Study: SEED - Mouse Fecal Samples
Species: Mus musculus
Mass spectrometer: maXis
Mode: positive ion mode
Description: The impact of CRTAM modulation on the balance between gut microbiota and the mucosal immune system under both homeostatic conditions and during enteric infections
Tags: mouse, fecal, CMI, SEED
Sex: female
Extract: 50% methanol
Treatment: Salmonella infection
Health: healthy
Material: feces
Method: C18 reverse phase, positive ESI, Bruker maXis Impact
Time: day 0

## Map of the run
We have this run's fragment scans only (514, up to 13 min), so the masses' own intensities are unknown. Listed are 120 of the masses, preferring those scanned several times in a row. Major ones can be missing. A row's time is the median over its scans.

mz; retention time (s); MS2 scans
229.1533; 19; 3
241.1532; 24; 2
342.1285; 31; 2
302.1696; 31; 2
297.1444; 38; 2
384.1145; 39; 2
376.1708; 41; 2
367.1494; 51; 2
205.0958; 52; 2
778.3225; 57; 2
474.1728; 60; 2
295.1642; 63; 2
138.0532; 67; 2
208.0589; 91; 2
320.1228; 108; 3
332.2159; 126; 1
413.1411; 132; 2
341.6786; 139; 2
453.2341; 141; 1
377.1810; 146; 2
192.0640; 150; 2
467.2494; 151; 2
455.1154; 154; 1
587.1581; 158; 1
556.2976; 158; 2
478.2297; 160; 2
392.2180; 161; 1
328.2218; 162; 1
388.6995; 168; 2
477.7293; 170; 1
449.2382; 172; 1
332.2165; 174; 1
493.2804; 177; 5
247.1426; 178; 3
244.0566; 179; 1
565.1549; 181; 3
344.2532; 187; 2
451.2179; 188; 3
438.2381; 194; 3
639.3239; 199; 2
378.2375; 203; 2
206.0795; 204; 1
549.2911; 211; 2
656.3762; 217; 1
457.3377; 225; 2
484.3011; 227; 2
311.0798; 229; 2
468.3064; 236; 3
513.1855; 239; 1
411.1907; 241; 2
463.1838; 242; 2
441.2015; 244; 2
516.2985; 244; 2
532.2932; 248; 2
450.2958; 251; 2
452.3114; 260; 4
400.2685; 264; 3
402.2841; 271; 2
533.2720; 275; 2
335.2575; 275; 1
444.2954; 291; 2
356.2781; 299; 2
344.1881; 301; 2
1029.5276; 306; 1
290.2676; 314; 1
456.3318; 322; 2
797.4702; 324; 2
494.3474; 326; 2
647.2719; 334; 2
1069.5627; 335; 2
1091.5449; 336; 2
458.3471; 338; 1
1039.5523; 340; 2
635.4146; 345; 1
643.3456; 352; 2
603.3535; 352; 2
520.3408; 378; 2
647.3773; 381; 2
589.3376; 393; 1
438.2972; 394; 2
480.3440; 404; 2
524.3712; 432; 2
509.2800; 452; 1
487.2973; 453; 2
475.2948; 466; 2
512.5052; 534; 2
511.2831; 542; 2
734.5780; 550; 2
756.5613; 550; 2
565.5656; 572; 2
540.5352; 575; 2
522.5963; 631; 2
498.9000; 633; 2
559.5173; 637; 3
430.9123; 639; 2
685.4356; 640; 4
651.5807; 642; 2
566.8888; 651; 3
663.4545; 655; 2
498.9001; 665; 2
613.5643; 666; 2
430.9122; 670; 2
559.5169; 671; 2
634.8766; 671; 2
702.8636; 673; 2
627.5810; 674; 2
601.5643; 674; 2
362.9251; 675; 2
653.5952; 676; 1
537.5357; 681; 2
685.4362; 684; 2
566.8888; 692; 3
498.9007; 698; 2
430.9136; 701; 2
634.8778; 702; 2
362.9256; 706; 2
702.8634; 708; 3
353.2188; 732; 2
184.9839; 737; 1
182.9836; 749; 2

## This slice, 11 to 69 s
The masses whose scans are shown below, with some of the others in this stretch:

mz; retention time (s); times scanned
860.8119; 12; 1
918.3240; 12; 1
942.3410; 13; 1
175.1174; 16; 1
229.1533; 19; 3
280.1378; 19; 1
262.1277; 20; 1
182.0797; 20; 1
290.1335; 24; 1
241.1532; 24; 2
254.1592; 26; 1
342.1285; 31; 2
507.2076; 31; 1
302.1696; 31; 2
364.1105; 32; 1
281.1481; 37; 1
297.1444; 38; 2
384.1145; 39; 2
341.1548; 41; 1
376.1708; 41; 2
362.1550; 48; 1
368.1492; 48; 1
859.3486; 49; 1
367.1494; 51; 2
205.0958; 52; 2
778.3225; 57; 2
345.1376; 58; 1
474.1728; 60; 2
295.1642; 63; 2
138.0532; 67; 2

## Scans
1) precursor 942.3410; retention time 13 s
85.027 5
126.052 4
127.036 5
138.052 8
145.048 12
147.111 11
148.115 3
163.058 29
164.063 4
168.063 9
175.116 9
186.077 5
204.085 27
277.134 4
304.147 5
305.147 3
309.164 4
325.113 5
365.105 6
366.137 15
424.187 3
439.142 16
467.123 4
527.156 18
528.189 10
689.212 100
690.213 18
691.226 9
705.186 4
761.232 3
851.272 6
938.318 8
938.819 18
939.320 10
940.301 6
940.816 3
Tentative composition C34H60N3O27+.
Annotated peaks: 85.027 = C4H5O2+; 138.052 = C7H8NO2+; 145.048 = C6H9O4+; 147.111 = C6H15N2O2+; 163.058 = C6H11O5+; 168.063 = C8H10NO3+; 204.085 = C8H14NO5+; 277.134 = C18H17N2O+; 304.147 = C12H22N3O6+; 366.137 = C14H24NO10+; 705.186 = C22H41O25+; 851.272 = C31H51N2O25+

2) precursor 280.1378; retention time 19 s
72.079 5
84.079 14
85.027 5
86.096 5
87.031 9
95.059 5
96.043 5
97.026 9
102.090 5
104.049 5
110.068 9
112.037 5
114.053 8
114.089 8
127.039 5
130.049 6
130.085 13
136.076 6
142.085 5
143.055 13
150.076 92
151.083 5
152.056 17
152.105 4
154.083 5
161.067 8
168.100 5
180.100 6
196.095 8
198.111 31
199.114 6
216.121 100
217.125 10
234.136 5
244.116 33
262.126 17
Likely formula C11H21NO7 ([M+H]+, ion C11H22NO7+). Class: Carboxylic acids and derivatives.
Possible structures for C11H21NO7 [M+H]+ (probability): 9% N-(1-Deoxy-1-fructosyl)valine, CC(C)C(NCC1(O)OC(CO)C(O)C1O)C(=O)O; 8% CC(C)C(NCC(=O)C(O)C(O)C(O)CO)C(=O)O; 7% CC(C)C(NC(C=O)C(O)C(O)C(O)CO)C(=O)O; 6% N-(1-deoxy-fructopyranos-1-yl)-valine betaine, CC(C)C(NCC1(O)OCC(O)C(O)C1O)C(=O)O; 70% something else
Annotated peaks: 72.079 = C4H10N+; 84.079 = C5H10N+; 85.027 = C4H5O2+; 86.096 = C5H12N+; 96.043 = C5H6NO+; 102.090 = C5H12NO+; 104.049 = C7H6N+; 112.037 = C5H6NO2+; 114.053 = C5H8NO2+; 114.089 = C6H12NO+; 127.039 = C6H7O3+; 130.049 = C5H8NO3+; 130.085 = C6H12NO2+; 136.076 = C8H10NO+; 142.085 = C7H12NO2+; 150.076 = C5H12NO4+; 152.056 = C4H10NO5+; 152.105 = C9H14NO+; 154.083 = C8H12NO2+; 168.100 = C9H14NO2+; 180.100 = C10H14NO2+; 196.095 = C10H14NO3+; 198.111 = C10H16NO3+; 216.121 = C10H18NO4+; 244.116 = C11H18NO5+; 262.126 = C11H20NO6+

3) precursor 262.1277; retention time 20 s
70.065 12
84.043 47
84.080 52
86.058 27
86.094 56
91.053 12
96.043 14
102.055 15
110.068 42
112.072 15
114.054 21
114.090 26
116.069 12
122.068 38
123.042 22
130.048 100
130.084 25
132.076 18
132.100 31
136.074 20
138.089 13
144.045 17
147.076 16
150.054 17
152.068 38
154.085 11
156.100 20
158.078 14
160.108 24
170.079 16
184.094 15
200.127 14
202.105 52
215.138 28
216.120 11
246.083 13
Likely formula C11H19NO6 ([M+H]+, ion C11H20NO6+).
Possible structures for C11H19NO6 [M+H]+ (probability): 10% COC(=O)CCC(NC(=O)OC(C)(C)C)C(=O)O; 5% Leucinopine, CC(C)CC(NC(CCC(=O)O)C(=O)O)C(=O)O; 85% something else
Annotated peaks: 70.065 = C4H8N+; 84.043 = C4H6NO+; 84.080 = C5H10N+; 86.058 = C4H8NO+; 86.094 = C5H12N+; 91.053 = C7H7+; 96.043 = C5H6NO+; 102.055 = C4H8NO2+; 114.054 = C5H8NO2+; 114.090 = C6H12NO+; 116.069 = C5H10NO2+; 123.042 = C7H7O2+; 130.048 = C5H8NO3+; 130.084 = C6H12NO2+; 132.100 = C6H14NO2+; 136.074 = C8H10NO+; 138.089 = C8H12NO+; 150.054 = C8H8NO2+; 152.068 = C8H10NO2+; 154.085 = C8H12NO2+; 156.100 = C8H14NO2+; 170.079 = C8H12NO3+; 184.094 = C9H14NO3+; 200.127 = C10H18NO3+; 202.105 = C9H16NO4+; 216.120 = C10H18NO4+

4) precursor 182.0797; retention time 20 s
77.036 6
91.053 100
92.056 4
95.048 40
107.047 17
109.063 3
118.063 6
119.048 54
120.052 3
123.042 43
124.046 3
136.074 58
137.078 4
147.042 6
Putatively Tyrosine (C9H11NO3, [M+H]+): OC(=O)C(N)Cc1ccc(O)cc1.
Annotated peaks: 77.036 = C6H5+ phenyl; 91.053 = C7H7+ benzyl/tropylium; 95.048 = C6H7O+ from *c1ccc(O)cc1; 107.047 = C7H7O+ hydroxybenzyl; 109.063 = C7H9O+ from *Cc1ccc(O)cc1; 118.063 = C8H8N+; 119.048 = C8H7O+; 123.042 = C7H7O2+; 136.074 = C8H10NO+ tyrosine immonium; 147.042 = C9H7O2+

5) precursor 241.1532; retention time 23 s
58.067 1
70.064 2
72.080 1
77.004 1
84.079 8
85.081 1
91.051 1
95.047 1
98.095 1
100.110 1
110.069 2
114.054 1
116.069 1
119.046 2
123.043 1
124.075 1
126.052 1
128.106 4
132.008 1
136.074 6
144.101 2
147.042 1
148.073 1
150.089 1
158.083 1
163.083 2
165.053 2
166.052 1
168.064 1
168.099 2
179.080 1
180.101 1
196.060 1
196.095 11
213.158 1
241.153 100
Likely formula C12H20N2O3 ([M+H]+, ion C12H21N2O3+).
Annotated peaks: 70.064 = C4H8N+; 72.080 = C4H10N+; 84.079 = C5H10N+; 95.047 = C6H7O+; 98.095 = C6H12N+; 100.110 = C6H14N+; 114.054 = C5H8NO2+; 116.069 = C5H10NO2+; 123.043 = C7H7O2+; 124.075 = C7H10NO+; 128.106 = C7H14NO+; 136.074 = C8H10NO+; 144.101 = C7H14NO2+; 148.073 = C9H10NO+; 150.089 = C9H12NO+; 168.064 = C8H10NO3+; 168.099 = C9H14NO2+; 179.080 = C9H11N2O2+; 180.101 = C10H14NO2+; 196.095 = C10H14NO3+; 213.158 = C11H21N2O2+; 241.153 = precursor

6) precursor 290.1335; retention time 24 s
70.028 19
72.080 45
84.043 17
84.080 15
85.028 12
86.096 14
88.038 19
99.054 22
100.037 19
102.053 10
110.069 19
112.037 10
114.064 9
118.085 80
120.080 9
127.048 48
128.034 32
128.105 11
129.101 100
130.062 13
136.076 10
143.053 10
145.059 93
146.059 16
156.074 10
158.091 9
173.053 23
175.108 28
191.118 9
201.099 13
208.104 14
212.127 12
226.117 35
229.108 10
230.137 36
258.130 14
Likely formula C11H19N3O6 ([M+H]+, ion C11H20N3O6+).
Possible structures for C11H19N3O6 [M+H]+ (probability): 10% Asp-Gly-Val, CC(C)C(NC(=O)CNC(=O)C(N)CC(=O)O)C(=O)O; 7% CC(C)C(NC(=O)CNC(=O)CC(N)C(=O)O)C(=O)O (in silico); 83% something else
Annotated peaks: 70.028 = C3H4NO+; 72.080 = C4H10N+; 84.043 = C4H6NO+; 84.080 = C5H10N+; 85.028 = C4H5O2+; 86.096 = C5H12N+; 88.038 = C3H6NO2+; 99.054 = C4H7N2O+; 100.037 = C4H6NO2+; 102.053 = C4H8NO2+; 110.069 = C5H8N3+; 112.037 = C5H6NO2+; 114.064 = C4H8N3O+; 118.085 = C5H12NO2+; 120.080 = C8H10N+; 127.048 = C5H7N2O2+; 128.034 = C5H6NO3+; 128.105 = C7H14NO+; 129.101 = C6H13N2O+; 130.062 = C9H8N+; 136.076 = C8H10NO+; 145.059 = C5H9N2O3+; 146.059 = C9H8NO+; 156.074 = C6H10N3O2+; 158.091 = C6H12N3O2+; 173.053 = C6H9N2O4+; 175.108 = C7H15N2O3+; 226.117 = C10H16N3O3+

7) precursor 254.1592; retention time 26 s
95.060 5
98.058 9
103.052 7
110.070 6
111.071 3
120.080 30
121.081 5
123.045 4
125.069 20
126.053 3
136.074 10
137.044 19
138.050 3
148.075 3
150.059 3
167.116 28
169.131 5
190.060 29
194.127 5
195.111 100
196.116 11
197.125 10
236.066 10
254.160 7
[M+H]+ of C11H19N5O2; a weak lead is Verpacamide A, NC(N)=NCCCC1NC(=O)C2CCCN2C1=O or something close to it. Class: Carboxylic acids and derivatives.
Annotated peaks: 95.060 = C5H7N2+; 98.058 = C5H8NO+; 103.052 = C8H7+; 110.070 = C5H8N3+; 120.080 = C8H10N+; 125.069 = C6H9N2O+; 136.074 = C8H10NO+; 137.044 = C5H5N4O+; 167.116 = C9H15N2O+; 169.131 = C9H17N2O+; 194.127 = C10H16N3O+; 195.111 = C10H15N2O2+; 254.160 = precursor

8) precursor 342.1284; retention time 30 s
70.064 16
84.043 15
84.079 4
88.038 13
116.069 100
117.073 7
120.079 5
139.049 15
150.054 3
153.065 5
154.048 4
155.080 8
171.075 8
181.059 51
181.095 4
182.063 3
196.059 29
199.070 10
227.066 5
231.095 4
Likely formula C14H19N3O7 ([M+H]+, ion C14H20N3O7+).
Possible structures (probability): 15% O=C(O)CC(NC(=O)C1CCC(=O)N1)C(=O)N1CCCC1C(=O)O as [M+H]+ (in silico); 5% Glu-Asp-Pro, NC(CCC(=O)O)C(=O)NC(CC(=O)O)C(=O)N1CCCC1C(=O)O as [M+H-H2O]+; 80% something else
Annotated peaks: 70.064 = C4H8N+; 84.043 = C4H6NO+; 88.038 = C3H6NO2+; 116.069 = C5H10NO2+; 120.079 = C8H10N+; 139.049 = C6H7N2O2+; 153.065 = C7H9N2O2+; 154.048 = C7H8NO3+; 155.080 = C7H11N2O2+; 171.075 = C7H11N2O3+; 181.059 = C8H9N2O3+; 196.059 = C9H10NO4+; 199.070 = C8H11N2O4+

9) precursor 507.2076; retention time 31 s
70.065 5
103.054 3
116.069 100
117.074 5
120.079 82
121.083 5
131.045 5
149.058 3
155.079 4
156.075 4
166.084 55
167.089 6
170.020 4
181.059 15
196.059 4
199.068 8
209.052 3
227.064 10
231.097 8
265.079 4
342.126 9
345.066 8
Likely formula C23H30N4O9 ([M+H]+, ion C23H31N4O9+).
Annotated peaks: 70.065 = C4H8N+; 116.069 = C5H10NO2+; 120.079 = C8H10N+; 131.045 = C4H7N2O3+; 155.079 = C7H11N2O2+; 156.075 = C6H10N3O2+; 166.084 = C9H12NO2+; 181.059 = C8H9N2O3+; 196.059 = C9H10NO4+; 199.068 = C8H11N2O4+; 227.064 = C9H11N2O5+; 231.097 = C9H15N2O5+; 342.126 = C14H20N3O7+

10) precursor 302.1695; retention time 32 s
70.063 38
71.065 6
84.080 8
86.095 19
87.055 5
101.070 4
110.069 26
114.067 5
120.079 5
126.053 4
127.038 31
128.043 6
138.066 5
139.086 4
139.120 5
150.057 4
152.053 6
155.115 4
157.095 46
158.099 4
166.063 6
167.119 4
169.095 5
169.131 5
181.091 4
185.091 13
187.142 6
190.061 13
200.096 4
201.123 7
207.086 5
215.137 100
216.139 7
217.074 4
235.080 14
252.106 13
Likely formula C13H23N3O5 ([M+H]+, ion C13H24N3O5+).
Possible structures for C13H23N3O5 [M+H]+ (probability): 45% Ser-Pro-Val, CC(C)C(NC(=O)C1CCCN1C(=O)C(N)CO)C(=O)O; 55% something else
Annotated peaks: 70.063 = C4H8N+; 84.080 = C5H10N+; 86.095 = C5H12N+; 87.055 = C3H7N2O+; 101.070 = C4H9N2O+; 110.069 = C5H8N3+; 120.079 = C8H10N+; 126.053 = C6H8NO2+; 127.038 = C6H7O3+; 138.066 = C6H8N3O+; 139.086 = C7H11N2O+; 139.120 = C8H15N2+; 152.053 = C4H10NO5+; 157.095 = C7H13N2O2+; 166.063 = C12H8N+; 169.095 = C8H13N2O2+; 169.131 = C9H17N2O+; 185.091 = C8H13N2O3+; 187.142 = C9H19N2O2+; 201.123 = C9H17N2O3+; 215.137 = C10H19N2O3+

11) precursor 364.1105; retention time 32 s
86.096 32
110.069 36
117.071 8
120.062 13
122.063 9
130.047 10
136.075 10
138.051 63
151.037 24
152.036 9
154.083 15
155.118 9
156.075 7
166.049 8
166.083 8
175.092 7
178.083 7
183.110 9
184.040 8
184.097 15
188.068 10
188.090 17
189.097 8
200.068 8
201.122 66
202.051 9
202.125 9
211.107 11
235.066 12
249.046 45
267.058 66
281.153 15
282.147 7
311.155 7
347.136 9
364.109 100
Comes out with scan 8, and the two masses fit one molecule, C14H19N3O7, as [M+H]+ there and [M+Na]+ here. So this ion is probably C14H19N3NaO7+.
Annotated peaks: 86.096 = C5H12N+; 136.075 = C8H10NO+; 154.083 = C6H13NNaO2+; 155.118 = C8H15N2O+; 156.075 = C6H10N3O2+; 166.049 = C8H8NO3+; 188.090 = C8H14NO4+; 189.097 = C9H14N2NaO+; 235.066 = C9H12N2NaO4+; 364.109 = precursor

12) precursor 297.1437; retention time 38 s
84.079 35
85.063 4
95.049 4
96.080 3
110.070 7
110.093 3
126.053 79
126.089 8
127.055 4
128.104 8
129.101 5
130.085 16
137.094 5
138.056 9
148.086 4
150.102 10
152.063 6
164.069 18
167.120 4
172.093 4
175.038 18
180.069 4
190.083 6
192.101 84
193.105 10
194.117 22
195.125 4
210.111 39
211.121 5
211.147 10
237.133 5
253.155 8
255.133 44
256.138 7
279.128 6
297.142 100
Likely formula C14H20N2O5 ([M+H]+, ion C14H21N2O5+).
Possible structures for C14H20N2O5 [M+H]+ (probability): 13% CC(=O)NC(CCCCn1cc(O)c(=O)cc1C)C(=O)O (in silico); 4% CC(=O)NC(CCCCn1ccc(=O)c(O)c1C)C(=O)O (in silico); 3% CC(=O)NC(CCCCn1c(C)cc(O)cc1=O)C(=O)O (in silico); 80% something else
Annotated peaks: 84.079 = C5H10N+; 85.063 = C5H9O+; 95.049 = C6H7O+; 126.053 = C6H8NO2+; 126.089 = C7H12NO+; 129.101 = C6H13N2O+; 130.085 = C6H12NO2+; 137.094 = C9H13O+; 164.069 = C9H10NO2+; 190.083 = C11H12NO2+; 192.101 = C11H14NO2+; 194.117 = C11H16NO2+; 210.111 = C11H16NO3+; 253.155 = C13H21N2O3+; 255.133 = C12H19N2O4+; 279.128 = C14H19N2O4+; 297.142 = precursor

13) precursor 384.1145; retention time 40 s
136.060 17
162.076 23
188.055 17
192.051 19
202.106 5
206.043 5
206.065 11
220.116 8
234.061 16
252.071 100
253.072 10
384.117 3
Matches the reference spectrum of S-N6-succinyladenosine. Formula C14H17N5O8, ion [M+H]+, structure OC1C(O)C(CO)OC1n1cnc2c(NC(CC(=O)O)C(=O)O)ncnc21.
Annotated peaks: 252.071 = C9H10N5O4+ from *n1cnc2c(NC(CC(=O)O)C(=O)O)ncnc21

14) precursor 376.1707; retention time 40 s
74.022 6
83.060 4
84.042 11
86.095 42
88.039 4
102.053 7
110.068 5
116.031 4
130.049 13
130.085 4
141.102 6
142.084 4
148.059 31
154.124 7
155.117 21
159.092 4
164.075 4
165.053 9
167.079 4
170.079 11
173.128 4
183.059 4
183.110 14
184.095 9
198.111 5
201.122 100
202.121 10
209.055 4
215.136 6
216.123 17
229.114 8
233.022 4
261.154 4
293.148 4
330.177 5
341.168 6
Likely formula C15H25N3O8 ([M+H]+, ion C15H26N3O8+).
Possible structures for C15H25N3O8 [M+H]+ (probability): 11% Asp-Ile-Glu, CCC(C)C(NC(=O)C(N)CC(=O)O)C(=O)NC(CCC(=O)O)C(=O)O; 9% Asp-Leu-Glu, CC(C)CC(NC(=O)C(N)CC(=O)O)C(=O)NC(CCC(=O)O)C(=O)O; 4% CC(C)CC(NC(=O)CC(N)C(=O)O)C(=O)NC(CCC(=O)O)C(=O)O (in silico); 76% something else
Annotated peaks: 74.022 = C2H4NO2+; 83.060 = C4H7N2+; 86.095 = C5H12N+; 88.039 = C3H6NO2+; 102.053 = C4H8NO2+; 130.049 = C5H8NO3+; 130.085 = C6H12NO2+; 141.102 = C7H13N2O+; 148.059 = C5H10NO4+; 155.117 = C8H15N2O+; 165.053 = C9H9O3+; 170.079 = C8H12NO3+; 173.128 = C8H17N2O2+; 183.110 = C9H15N2O2+; 184.095 = C9H14NO3+; 198.111 = C10H16NO3+; 201.122 = C9H17N2O3+; 202.121 = C13H16NO+; 215.136 = C10H19N2O3+; 229.114 = C10H17N2O4+

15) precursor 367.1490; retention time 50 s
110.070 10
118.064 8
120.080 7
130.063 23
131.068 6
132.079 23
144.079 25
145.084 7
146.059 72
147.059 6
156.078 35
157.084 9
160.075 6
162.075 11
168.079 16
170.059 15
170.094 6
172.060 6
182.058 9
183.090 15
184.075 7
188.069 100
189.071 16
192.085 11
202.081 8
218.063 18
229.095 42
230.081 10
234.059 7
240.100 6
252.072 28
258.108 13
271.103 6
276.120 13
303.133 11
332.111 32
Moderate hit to 1-beta-D-Glucopyranosyl-L-tryptophan, NC(Cc1cn(C2OC(CO)C(O)C(O)C2O)c2ccccc12)C(=O)O; C17H22N2O7 as [M+H]+. The formula is firmer than the structure.
Annotated peaks: 118.064 = C8H8N+; 130.063 = C9H8N+; 132.079 = C9H10N+; 144.079 = C10H10N+; 146.059 = C9H8NO+; 156.078 = C11H10N+; 160.075 = C10H10NO+; 168.079 = C12H10N+; 170.059 = C11H8NO+; 170.094 = C12H12N+; 172.060 = C7H10NO4+; 182.058 = C12H8NO+; 183.090 = C12H11N2+; 184.075 = C12H10NO+; 188.069 = C11H10NO2+; 218.063 = C8H12NO6+; 229.095 = C13H13N2O2+; 230.081 = C13H12NO3+; 240.100 = C15H14NO2+; 258.108 = C15H16NO3+; 276.120 = C15H18NO4+; 303.133 = C16H19N2O4+; 332.111 = C17H18NO6+

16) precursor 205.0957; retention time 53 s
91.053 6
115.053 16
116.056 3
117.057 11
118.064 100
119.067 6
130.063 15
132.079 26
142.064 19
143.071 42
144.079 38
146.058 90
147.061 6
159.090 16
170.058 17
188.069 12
C11H12N2O2, seen as [M+H]+. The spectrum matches Tryptophan, C(N)(Cc1c[nH]c2ccccc12)C(=O)O (MSI level 2).
Annotated peaks: 91.053 = C7H7+; 115.053 = C9H7+; 118.064 = C8H8N+ from *c1c[nH]c2ccccc12; 130.063 = C9H8N+ indolylmethyl (quinolinium); 132.079 = C9H10N+ from *Cc1c[nH]c2ccccc12; 142.064 = C10H8N+; 144.079 = C10H10N+; 146.058 = C9H8NO+; 159.090 = C10H11N2+ tryptophan immonium; 170.058 = C11H8NO+; 188.069 = C11H10NO2+

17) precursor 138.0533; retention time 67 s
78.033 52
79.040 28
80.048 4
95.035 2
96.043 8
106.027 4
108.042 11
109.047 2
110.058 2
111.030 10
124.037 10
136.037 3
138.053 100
[M+H]+, C7H7NO2, COC(=O)c1cccnc1, Methyl nicotinate [level 2].
Annotated peaks: 78.033 = C5H4N+ from *c1cccnc1; 80.048 = C5H6N+ from *c1cccnc1; 106.027 = C6H4NO+; 108.042 = C6H6NO+; 110.058 = C6H8NO+; 124.037 = C6H6NO2+; 138.053 = precursor

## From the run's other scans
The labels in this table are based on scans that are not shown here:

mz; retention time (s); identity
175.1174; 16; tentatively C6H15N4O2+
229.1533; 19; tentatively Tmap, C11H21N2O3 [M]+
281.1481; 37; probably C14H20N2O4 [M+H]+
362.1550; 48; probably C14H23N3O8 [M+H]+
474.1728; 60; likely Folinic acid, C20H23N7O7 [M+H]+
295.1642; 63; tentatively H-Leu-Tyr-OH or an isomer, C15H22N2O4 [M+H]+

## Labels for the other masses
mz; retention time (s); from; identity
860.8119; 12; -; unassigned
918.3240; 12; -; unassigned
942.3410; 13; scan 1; tentatively C34H60N3O27+
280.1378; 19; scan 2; probably C11H21NO7 [M+H]+
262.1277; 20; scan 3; probably C11H19NO6 [M+H]+
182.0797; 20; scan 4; putatively Tyrosine, C9H11NO3 [M+H]+
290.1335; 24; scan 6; probably C11H19N3O6 [M+H]+
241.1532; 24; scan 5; probably C12H20N2O3 [M+H]+
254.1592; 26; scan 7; tentatively Verpacamide A or an isomer, C11H19N5O2 [M+H]+
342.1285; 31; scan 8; probably C14H19N3O7 [M+H]+
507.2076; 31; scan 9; probably C23H30N4O9 [M+H]+
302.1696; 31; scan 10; probably C13H23N3O5 [M+H]+
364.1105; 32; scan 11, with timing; probably [M+Na]+ of the molecule that gives 342.1285 (C14H19N3O7)
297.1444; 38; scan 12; probably C14H20N2O5 [M+H]+
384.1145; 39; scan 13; putatively S-N6-succinyladenosine, C14H17N5O8 [M+H]+
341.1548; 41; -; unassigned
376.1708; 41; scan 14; probably C15H25N3O8 [M+H]+
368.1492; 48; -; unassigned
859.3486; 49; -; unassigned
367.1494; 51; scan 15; tentatively 1-beta-D-Glucopyranosyl-L-tryptophan or an isomer, C17H22N2O7 [M+H]+
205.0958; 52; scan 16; putatively Tryptophan, C11H12N2O2 [M+H]+
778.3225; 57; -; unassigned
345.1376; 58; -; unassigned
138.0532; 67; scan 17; putatively Methyl nicotinate, C7H7NO2 [M+H]+

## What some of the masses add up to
- At 31 s, 2 masses probably come from one molecule, C14H19N3O7: 342.1285 [M+H]+ and 364.1105 [M+Na]+.